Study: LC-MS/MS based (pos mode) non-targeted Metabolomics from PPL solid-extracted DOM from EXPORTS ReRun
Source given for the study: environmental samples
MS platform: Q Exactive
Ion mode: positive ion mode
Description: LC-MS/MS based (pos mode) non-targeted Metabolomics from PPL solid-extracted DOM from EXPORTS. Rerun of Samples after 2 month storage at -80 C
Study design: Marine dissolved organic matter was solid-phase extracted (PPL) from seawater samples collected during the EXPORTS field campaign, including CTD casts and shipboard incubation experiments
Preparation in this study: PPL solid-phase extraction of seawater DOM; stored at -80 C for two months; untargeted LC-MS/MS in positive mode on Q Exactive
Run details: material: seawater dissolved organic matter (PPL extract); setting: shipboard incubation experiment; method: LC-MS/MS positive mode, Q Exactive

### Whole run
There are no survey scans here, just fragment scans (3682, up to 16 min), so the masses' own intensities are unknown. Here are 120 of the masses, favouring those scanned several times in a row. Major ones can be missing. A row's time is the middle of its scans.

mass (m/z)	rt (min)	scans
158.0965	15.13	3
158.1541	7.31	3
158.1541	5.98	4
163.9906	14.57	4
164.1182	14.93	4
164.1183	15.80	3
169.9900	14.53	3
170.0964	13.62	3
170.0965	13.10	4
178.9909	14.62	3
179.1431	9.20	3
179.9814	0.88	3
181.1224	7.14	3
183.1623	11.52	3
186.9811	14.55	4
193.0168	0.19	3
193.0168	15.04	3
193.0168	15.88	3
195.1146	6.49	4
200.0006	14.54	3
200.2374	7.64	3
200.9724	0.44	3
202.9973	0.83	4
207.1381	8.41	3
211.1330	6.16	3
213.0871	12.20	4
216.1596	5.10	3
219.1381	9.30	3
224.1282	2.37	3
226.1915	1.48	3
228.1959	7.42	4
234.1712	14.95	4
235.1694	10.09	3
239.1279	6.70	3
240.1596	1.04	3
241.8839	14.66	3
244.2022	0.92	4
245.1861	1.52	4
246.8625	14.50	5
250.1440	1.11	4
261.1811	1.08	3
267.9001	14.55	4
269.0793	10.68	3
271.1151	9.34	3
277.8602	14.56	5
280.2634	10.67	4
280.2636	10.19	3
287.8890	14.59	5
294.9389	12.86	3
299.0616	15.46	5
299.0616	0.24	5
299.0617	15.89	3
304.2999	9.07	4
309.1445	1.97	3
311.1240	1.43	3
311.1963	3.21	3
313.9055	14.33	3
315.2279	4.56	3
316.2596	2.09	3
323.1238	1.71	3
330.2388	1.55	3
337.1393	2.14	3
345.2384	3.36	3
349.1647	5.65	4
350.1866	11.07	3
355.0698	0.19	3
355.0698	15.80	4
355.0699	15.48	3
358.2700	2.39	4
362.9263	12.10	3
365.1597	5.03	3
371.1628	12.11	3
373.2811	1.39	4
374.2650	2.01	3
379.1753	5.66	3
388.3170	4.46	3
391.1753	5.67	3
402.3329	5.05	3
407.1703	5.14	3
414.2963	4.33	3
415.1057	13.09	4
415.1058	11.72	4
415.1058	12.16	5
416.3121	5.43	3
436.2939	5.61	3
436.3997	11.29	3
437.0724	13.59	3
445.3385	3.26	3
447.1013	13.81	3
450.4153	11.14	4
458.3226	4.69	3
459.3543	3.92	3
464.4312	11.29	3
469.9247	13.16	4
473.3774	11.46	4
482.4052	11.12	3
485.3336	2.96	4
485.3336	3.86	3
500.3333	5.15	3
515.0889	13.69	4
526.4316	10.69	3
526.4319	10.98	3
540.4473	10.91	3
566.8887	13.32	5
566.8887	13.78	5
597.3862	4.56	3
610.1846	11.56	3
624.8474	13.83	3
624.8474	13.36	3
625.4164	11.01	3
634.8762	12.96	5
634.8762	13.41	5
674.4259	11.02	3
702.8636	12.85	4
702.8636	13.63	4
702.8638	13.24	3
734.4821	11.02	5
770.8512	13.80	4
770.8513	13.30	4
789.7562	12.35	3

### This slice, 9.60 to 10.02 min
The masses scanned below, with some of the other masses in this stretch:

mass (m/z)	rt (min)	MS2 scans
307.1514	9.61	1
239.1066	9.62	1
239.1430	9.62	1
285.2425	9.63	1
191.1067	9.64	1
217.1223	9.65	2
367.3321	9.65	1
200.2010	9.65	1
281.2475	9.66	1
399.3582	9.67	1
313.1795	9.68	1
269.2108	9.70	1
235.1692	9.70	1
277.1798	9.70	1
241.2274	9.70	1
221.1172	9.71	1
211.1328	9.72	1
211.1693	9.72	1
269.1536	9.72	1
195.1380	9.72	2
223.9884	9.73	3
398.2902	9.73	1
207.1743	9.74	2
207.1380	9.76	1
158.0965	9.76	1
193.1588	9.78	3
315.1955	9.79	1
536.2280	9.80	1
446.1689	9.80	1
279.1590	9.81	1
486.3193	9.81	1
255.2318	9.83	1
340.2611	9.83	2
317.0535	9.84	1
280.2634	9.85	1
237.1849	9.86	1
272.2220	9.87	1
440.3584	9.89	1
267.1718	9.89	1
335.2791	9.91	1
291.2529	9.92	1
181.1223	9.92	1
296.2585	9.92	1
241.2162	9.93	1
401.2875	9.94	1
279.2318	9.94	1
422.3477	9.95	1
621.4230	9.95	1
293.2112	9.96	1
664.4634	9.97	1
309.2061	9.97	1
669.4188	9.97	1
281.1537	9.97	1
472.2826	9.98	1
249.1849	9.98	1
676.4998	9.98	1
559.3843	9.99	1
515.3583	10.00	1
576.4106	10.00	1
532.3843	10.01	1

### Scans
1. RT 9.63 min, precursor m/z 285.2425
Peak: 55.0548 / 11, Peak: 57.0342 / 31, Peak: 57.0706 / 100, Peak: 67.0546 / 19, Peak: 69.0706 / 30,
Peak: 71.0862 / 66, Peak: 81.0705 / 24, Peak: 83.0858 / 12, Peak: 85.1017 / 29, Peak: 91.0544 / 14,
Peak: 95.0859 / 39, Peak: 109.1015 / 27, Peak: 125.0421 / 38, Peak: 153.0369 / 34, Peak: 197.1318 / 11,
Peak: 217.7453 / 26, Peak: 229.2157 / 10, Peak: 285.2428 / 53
Fragments: 95.0859 C7H11+, 85.1017 C6H13+, 71.0862 C5H11+, 69.0706 C5H9+, 57.0706 C4H9+, 57.0342 C3H5O+. A weak lead: MG 14:0, C17H34O4, [M+H-H2O]+.

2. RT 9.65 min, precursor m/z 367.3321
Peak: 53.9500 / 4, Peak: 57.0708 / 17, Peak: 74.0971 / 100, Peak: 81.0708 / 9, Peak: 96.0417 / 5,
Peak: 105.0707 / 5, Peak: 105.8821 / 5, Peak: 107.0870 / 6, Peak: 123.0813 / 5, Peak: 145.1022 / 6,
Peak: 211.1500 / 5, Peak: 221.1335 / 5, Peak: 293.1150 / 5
Fragments: 145.1022 C11H13+, 81.0708 C6H9+, 74.0971 C4H12N+, 57.0708 C4H9+. The ion is C22H43N2O2+.

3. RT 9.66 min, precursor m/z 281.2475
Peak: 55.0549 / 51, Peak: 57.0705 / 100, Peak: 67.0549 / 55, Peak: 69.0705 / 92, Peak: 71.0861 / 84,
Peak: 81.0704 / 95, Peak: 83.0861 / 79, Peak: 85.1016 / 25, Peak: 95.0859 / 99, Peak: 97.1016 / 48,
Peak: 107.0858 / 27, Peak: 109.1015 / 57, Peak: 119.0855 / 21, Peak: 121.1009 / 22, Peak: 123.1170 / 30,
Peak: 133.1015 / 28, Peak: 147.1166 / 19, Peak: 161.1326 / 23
Assigned ions: 95.0859 C7H11+, 57.0705 C4H9+. The ion is C18H33O2+.

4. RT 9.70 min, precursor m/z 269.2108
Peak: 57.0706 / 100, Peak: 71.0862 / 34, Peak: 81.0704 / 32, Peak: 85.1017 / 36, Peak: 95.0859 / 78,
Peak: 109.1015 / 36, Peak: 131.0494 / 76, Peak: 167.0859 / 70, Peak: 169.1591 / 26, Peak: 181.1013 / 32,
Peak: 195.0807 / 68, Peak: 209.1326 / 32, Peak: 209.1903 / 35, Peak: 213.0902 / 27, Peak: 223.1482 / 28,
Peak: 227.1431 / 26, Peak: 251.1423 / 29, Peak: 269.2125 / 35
Fragments: 209.1903 C14H25O+, 109.1015 C8H13+, 95.0859 C7H11+, 85.1017 C6H13+, 71.0862 C5H11+, 57.0706 C4H9+. The ion is C16H29O3+.

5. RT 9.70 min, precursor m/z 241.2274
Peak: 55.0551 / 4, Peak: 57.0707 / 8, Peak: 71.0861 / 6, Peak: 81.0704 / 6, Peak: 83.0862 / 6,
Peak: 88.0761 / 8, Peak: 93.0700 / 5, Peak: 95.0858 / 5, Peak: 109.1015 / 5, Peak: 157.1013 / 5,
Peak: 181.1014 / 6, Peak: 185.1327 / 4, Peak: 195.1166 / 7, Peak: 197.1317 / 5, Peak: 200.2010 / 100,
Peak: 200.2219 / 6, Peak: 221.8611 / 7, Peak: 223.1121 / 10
Assigned ions: 200.2010 C12H26NO+, 88.0761 C4H10NO+, 57.0707 C4H9+. The ion is C14H29N2O+.

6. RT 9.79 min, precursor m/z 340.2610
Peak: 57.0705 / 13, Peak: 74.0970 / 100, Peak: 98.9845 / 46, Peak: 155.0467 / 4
Fragments with one fitting formula: 74.0970 C4H12N+, 57.0705 C4H9+.

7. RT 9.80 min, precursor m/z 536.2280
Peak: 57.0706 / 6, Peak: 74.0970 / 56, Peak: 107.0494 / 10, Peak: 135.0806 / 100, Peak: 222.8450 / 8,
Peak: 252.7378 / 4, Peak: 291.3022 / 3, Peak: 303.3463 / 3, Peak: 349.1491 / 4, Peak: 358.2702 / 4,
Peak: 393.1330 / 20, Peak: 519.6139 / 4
Fragments with one fitting formula: 135.0806 C9H11O+, 107.0494 C7H7O+, 74.0970 C4H12N+.

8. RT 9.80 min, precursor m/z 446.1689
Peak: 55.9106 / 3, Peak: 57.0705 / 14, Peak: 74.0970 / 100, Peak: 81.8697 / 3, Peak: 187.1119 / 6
Fragments with one fitting formula: 74.0970 C4H12N+, 57.0705 C4H9+. Tentative formulas, best first: C24H33BrNO2+, score 0.25; C18H29N3O8P+, score 0.09.

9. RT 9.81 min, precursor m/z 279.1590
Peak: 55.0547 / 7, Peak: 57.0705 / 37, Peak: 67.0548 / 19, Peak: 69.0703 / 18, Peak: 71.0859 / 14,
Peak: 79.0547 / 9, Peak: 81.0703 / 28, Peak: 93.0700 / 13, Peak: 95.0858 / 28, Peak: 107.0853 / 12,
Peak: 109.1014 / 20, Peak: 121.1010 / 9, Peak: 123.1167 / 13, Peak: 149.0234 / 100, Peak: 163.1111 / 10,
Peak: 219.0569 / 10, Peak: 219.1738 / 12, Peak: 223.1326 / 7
Assigned ions: 149.0234 C8H5O3+, 95.0858 C7H11+, 81.0703 C6H9+, 57.0705 C4H9+. [M+H]+ of C16H22O4; a weak lead is Dibutyl phthalate, CCCCOC(=O)c1ccccc1C(=O)OCCCC or something close to it. Class: Benzene and substituted derivatives.

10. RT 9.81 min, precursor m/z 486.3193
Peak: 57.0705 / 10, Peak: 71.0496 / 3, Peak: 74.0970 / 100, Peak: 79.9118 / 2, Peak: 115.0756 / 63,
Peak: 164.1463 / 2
Fragments with one fitting formula: 115.0756 C6H11O2+, 74.0970 C4H12N+, 57.0705 C4H9+. Tentative formulas, best first: C22H49NO8P+, score 0.45.

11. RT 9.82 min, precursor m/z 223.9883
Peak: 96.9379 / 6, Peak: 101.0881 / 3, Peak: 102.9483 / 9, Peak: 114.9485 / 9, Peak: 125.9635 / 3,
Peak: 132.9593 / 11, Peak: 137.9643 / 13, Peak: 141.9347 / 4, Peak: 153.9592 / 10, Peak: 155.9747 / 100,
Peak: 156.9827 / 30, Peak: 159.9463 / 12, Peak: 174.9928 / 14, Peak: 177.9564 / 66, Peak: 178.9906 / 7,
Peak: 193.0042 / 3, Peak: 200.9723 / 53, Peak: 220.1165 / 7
Reads as inorganic or metal-containing ion.

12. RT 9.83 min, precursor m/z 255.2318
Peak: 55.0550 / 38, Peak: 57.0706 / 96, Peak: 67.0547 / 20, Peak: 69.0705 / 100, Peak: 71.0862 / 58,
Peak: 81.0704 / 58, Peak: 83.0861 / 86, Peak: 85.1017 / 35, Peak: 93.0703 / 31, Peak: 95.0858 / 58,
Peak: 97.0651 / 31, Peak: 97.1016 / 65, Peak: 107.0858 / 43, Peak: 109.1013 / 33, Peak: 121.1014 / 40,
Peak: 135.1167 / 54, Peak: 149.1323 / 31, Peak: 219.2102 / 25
Fragment formulas: 97.1016 C7H13+, 83.0861 C6H11+, 69.0705 C5H9+, 57.0706 C4H9+. The ion is C16H31O2+. Class: Fatty Acyls.

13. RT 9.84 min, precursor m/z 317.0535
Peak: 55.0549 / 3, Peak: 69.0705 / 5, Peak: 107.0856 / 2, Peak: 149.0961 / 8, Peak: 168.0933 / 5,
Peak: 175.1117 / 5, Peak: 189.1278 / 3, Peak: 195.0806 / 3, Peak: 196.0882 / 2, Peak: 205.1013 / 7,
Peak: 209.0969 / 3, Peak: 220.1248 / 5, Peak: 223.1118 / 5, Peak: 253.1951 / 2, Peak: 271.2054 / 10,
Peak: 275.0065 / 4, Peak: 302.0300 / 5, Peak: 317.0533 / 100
Neutral losses: C3H6 to 275.0065. Fragments with one fitting formula: 107.0856 C8H11+, 69.0705 C5H9+.

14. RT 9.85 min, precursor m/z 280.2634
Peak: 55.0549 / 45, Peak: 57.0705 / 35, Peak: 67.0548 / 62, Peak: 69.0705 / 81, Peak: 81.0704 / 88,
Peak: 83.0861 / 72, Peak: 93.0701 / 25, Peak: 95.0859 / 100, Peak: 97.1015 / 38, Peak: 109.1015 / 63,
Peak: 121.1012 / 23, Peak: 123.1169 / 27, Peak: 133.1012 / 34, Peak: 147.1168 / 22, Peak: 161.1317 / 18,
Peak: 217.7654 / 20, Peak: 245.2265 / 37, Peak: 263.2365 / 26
Neutral losses: NH3 to 263.2365, H2O + NH3 to 245.2265. Assigned ions: 95.0859 C7H11+, 81.0704 C6H9+, 69.0705 C5H9+. A weak lead: FA 18:2 amide, C18H33NO, [M+H]+.

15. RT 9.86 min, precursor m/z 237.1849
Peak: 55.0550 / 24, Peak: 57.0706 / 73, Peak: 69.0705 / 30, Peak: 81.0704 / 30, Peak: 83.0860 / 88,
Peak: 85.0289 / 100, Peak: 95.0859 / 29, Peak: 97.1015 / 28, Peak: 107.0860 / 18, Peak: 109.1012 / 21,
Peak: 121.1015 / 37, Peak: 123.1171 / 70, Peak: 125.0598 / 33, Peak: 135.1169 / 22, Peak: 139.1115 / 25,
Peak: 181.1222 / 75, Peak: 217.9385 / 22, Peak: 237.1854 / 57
Neutral losses: C4H8 to 181.1222. Assigned ions: 181.1222 C11H17O2+, 85.0289 C4H5O2+, 83.0860 C6H11+, 57.0706 C4H9+. C15H25O2+; most likely C15H24O2 as [M+H]+. No structure assigned.

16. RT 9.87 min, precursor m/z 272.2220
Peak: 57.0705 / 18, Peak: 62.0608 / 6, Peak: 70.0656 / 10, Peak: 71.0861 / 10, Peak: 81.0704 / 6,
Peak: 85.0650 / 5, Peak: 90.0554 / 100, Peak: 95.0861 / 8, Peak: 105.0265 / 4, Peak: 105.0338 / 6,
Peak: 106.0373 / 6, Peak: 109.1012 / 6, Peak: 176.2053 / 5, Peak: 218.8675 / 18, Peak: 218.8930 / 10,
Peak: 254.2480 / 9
Assigned product ions: 90.0554 C3H8NO2+, 71.0861 C5H11+, 57.0705 C4H9+. C15H30NO3+; most likely C15H29NO3 as [M+H]+. No structure assigned. Class: Carboxylic acids and derivatives.

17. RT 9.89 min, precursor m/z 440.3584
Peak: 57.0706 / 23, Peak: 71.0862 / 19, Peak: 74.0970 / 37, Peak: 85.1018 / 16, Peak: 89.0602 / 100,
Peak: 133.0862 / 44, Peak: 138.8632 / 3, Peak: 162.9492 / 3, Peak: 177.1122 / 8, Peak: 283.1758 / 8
The ion is C22H50NO7+. Class: Organooxygen compounds.

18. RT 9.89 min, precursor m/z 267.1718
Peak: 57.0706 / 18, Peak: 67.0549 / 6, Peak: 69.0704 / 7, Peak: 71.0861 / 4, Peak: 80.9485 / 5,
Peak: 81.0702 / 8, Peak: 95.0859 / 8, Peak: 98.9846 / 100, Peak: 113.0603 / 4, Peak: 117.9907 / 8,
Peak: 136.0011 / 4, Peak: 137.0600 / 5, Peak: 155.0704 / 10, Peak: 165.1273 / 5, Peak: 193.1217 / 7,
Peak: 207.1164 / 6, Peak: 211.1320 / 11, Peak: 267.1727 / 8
Peaks explained: 98.9846 H4O4P+, 95.0859 C7H11+, 81.0702 C6H9+, 69.0704 C5H9+, 67.0549 C5H7+, 57.0706 C4H9+. C12H28O4P+; most likely C12H27O4P as [M+H]+. No structure assigned.
Candidates for C12H27O4P [M+H]+, with the chance of each: Tributyl phosphate, CCCCOP(=O)(OCCCC)OCCCC 0.10 | butyl 2-ethylhexyl hydrogen phosphate, CCCCOP(=O)(O)OCC(CC)CCCC 0.04 | something else 0.86

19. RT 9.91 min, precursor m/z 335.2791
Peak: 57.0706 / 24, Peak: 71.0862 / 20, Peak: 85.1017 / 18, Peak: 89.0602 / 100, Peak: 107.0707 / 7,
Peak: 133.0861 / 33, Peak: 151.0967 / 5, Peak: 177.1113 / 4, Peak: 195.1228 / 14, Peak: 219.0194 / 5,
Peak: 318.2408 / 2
Fragments: 195.1228 C8H19O5+, 85.1017 C6H13+, 71.0862 C5H11+, 57.0706 C4H9+. [M+H]+ of C18H38O5; a weak lead is 2-[2-[2-(2-decoxyethoxy)ethoxy]ethoxy]ethanol, CCCCCCCCCCOCCOCCOCCOCCO or something close to it. Class: Organooxygen compounds.

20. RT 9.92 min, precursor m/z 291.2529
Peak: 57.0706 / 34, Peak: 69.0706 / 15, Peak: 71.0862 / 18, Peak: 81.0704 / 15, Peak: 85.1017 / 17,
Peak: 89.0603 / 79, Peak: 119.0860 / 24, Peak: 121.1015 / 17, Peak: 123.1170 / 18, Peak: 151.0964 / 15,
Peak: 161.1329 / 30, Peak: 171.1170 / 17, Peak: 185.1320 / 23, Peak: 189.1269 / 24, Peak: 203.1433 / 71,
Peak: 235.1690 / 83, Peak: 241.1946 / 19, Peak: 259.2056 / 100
Assigned ions: 123.1170 C9H15+, 121.1015 C9H13+, 119.0860 C9H11+, 85.1017 C6H13+, 71.0862 C5H11+, 57.0706 C4H9+. The ion is C16H35O4+.

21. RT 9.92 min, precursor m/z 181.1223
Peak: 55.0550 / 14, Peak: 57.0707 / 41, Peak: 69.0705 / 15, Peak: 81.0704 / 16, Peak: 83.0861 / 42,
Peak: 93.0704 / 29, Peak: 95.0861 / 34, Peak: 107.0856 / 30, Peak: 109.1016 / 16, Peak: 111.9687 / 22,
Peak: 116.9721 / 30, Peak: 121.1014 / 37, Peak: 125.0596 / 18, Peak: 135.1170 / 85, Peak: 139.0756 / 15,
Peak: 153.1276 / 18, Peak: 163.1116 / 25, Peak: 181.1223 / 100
Fragments: 135.1170 C10H15+, 83.0861 C6H11+, 57.0707 C4H9+. The ion is C11H17O2+.

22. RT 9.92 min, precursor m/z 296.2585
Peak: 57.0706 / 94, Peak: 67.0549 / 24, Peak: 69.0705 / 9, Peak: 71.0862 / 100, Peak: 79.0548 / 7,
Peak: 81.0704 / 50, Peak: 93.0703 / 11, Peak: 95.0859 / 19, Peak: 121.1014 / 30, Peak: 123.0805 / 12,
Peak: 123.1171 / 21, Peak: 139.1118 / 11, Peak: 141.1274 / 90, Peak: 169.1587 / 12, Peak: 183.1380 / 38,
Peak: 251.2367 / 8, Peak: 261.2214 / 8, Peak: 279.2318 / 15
Neutral losses: NH3 to 279.2318. Assigned ions: 183.1380 C11H19O2+, 141.1274 C9H17O+, 121.1014 C9H13+, 81.0704 C6H9+, 71.0862 C5H11+, 57.0706 C4H9+. C18H34NO2+; most likely C18H30O2 as [M+NH4]+. No structure assigned.

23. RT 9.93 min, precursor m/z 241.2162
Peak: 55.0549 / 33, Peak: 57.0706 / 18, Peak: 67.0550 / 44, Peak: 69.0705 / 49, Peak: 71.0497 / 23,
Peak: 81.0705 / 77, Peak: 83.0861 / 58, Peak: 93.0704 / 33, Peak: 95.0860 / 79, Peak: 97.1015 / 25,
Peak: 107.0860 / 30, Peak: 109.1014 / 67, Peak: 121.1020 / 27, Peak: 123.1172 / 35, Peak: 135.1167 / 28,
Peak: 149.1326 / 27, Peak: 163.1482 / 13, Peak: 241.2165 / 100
Assigned ions: 109.1014 C8H13+, 95.0860 C7H11+, 83.0861 C6H11+, 81.0705 C6H9+, 69.0705 C5H9+, 67.0550 C5H7+. The ion is C15H29O2+.

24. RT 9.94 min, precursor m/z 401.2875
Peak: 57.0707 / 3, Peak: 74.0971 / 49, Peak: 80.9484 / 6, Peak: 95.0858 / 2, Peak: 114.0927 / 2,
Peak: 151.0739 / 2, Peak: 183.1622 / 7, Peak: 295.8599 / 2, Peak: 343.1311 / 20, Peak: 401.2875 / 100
Tentative composition C20H42NaO6+. Another ion of the same compound would help confirm this.

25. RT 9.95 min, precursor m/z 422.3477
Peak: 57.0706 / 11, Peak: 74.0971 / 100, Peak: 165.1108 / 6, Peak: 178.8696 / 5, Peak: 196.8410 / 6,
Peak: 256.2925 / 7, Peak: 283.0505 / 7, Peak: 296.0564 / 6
Tentative composition C22H48NO6+.

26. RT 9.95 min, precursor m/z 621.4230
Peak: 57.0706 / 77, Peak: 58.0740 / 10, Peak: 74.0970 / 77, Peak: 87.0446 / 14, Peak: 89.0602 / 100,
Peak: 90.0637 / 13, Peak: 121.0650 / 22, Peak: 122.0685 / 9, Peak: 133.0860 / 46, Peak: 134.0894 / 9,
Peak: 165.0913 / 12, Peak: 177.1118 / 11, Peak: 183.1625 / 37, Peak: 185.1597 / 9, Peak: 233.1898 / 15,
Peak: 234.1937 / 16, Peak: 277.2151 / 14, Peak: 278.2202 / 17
Fragments with one fitting formula: 133.0860 C6H13O3+, 121.0650 C8H9O+, 89.0602 C4H9O2+, 87.0446 C4H7O2+, 74.0970 C4H12N+. Often a marker: 133.0860 (polyethylene glycol unit), 89.0602 (polyethylene glycol unit); isomers are possible.

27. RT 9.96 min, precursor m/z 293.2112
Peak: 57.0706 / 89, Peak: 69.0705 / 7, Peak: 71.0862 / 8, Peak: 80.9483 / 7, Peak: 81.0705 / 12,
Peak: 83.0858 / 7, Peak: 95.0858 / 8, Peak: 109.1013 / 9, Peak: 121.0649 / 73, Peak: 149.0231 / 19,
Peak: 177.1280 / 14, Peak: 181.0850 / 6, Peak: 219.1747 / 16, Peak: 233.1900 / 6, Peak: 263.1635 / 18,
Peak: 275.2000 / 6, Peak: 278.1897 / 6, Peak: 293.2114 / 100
Assigned product ions: 219.1747 C15H23O+, 177.1280 C12H17O+, 121.0649 C8H9O+, 57.0706 C4H9+. The ion is C18H29O3+.

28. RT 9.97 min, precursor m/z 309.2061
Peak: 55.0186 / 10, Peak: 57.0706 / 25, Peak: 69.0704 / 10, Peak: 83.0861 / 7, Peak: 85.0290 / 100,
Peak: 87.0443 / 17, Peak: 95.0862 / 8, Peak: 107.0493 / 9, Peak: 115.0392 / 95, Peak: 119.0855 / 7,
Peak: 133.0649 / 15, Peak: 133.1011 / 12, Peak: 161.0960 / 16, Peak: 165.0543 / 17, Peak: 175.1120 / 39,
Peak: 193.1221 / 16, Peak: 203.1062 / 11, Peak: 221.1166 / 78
C18H29O4+; most likely C18H28O4 as [M+H]+. No structure assigned.

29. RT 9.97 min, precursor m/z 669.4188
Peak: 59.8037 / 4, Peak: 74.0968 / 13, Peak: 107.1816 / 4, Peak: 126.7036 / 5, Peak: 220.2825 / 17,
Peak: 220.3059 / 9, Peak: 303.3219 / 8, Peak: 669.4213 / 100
The ion is C34H62NaO11+. Another ion of the same compound would help confirm this.

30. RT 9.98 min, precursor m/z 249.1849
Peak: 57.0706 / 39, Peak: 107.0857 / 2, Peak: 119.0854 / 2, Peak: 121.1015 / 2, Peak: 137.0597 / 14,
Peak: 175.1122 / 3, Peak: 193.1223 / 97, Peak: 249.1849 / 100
Neutral losses: C4H8 to 193.1223. Assigned ions: 193.1223 C12H17O2+, 137.0597 C8H9O2+, 57.0706 C4H9+. Likely 3',5'-Bis(tert-butyl)-4'-hydroxyacetophenone, CC(=O)c1cc(C(C)(C)C)c(O)c(C(C)(C)C)c1 (C16H24O2, [M+H]+).
Candidates for C16H24O2 [M+H]+, with the chance of each: 3',5'-Bis(tert-butyl)-4'-hydroxyacetophenone, CC(=O)c1cc(C(C)(C)C)c(O)c(C(C)(C)C)c1 0.75 | 1-(3,5-ditert-butyl-2-hydroxyphenyl)ethanone, CC(=O)c1cc(C(C)(C)C)cc(C(C)(C)C)c1O 0.03 | 7-tert-butyl-2,2,8-trimethyl-3,4-dihydrochromen-6-ol, Cc1c2c(cc(O)c1C(C)(C)C)CCC(C)(C)O2 0.03 | something else 0.19

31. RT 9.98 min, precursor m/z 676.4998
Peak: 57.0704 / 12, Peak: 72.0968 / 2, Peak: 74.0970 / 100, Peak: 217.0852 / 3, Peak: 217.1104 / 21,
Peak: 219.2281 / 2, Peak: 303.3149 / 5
Fragments with one fitting formula: 74.0970 C4H12N+, 57.0704 C4H9+. Tentative formulas, best first: C36H70NO10+, score 0.48.

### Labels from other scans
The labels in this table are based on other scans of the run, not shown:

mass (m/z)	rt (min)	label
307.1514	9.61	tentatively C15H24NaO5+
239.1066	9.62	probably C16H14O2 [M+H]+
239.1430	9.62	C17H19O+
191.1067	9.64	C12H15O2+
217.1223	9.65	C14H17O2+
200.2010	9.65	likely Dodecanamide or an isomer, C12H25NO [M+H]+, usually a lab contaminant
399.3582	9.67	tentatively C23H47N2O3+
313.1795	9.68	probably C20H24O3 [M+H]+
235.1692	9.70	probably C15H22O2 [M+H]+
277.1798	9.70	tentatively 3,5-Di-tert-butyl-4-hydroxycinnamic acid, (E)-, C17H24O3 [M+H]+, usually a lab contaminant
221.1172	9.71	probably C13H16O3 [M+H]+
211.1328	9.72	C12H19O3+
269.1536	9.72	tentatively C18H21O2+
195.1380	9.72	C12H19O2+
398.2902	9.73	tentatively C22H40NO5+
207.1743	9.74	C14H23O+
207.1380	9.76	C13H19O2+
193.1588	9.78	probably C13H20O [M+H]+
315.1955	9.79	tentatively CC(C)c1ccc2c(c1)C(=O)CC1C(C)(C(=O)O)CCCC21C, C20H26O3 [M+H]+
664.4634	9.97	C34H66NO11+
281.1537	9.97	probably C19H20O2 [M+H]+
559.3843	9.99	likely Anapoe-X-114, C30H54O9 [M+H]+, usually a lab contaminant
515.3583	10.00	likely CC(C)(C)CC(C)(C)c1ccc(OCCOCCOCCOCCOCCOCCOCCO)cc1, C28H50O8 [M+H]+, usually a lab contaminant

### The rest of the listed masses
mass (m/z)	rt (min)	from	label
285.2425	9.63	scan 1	tentatively MG 14:0, C17H34O4 [M+H-H2O]+
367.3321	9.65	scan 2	C22H43N2O2+
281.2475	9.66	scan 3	C18H33O2+
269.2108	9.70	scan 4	C16H29O3+
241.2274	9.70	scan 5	C14H29N2O+
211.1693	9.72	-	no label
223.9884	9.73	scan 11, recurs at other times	probably an inorganic or metal-containing ion (perhaps background, or a peak's tail)
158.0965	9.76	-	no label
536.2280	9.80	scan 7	no label
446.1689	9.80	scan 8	no label
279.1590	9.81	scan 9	tentatively Dibutyl phthalate or an isomer, C16H22O4 [M+H]+, usually a lab contaminant
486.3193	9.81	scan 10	no label
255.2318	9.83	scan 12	C16H31O2+
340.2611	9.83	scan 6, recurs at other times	no label (perhaps background, or a peak's tail)
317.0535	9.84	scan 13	no label
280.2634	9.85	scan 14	tentatively FA 18:2 amide, C18H33NO [M+H]+
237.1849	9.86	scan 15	probably C15H24O2 [M+H]+
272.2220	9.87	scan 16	probably C15H29NO3 [M+H]+
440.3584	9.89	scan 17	C22H50NO7+
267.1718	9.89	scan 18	probably C12H27O4P [M+H]+
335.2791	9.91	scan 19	tentatively 2-[2-[2-(2-decoxyethoxy)ethoxy]ethoxy]ethanol or an isomer, C18H38O5 [M+H]+, usually a lab contaminant
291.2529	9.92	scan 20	probably C16H35O4+
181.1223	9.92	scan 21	C11H17O2+
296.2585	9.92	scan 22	probably C18H30O2 [M+NH4]+
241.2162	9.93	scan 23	C15H29O2+
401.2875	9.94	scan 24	tentatively C20H42NaO6+
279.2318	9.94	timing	probably [M+H]+ of the molecule that gives 296.2585 (C18H30O2)
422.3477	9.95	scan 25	tentatively C22H48NO6+
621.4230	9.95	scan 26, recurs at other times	no label (perhaps background, or a peak's tail)
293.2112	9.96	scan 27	C18H29O3+
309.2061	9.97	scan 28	probably C18H28O4 [M+H]+
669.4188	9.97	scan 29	probably C34H62NaO11+
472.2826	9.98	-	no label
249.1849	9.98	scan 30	likely 3',5'-Bis(tert-butyl)-4'-hydroxyacetophenone, C16H24O2 [M+H]+, usually a lab contaminant
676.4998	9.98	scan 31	no label
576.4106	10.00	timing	probably [M+NH4]+ of the molecule that gives 559.3843 (likely Anapoe-X-114), usually a lab contaminant
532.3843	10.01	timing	probably [M+NH4]+ of the molecule that gives 515.3583 (C28H50O8), usually a lab contaminant

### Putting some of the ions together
- At 9.92 min, 2 masses probably come from one molecule, C18H30O2: 296.2585 [M+NH4]+ and 279.2318 [M+H]+.
- At 9.99 min, 2 masses probably come from one molecule, likely Anapoe-X-114 (C30H54O9), usually a lab contaminant: 559.3843 [M+H]+ and 576.4106 [M+NH4]+.
- At 10.00 min, 2 masses probably come from one molecule, likely CC(C)(C)CC(C)(C)c1ccc(OCCOCCOCCOCCOCCOCCOCCO)cc1 (C28H50O8), usually a lab contaminant: 515.3583 [M+H]+ and 532.3843 [M+NH4]+.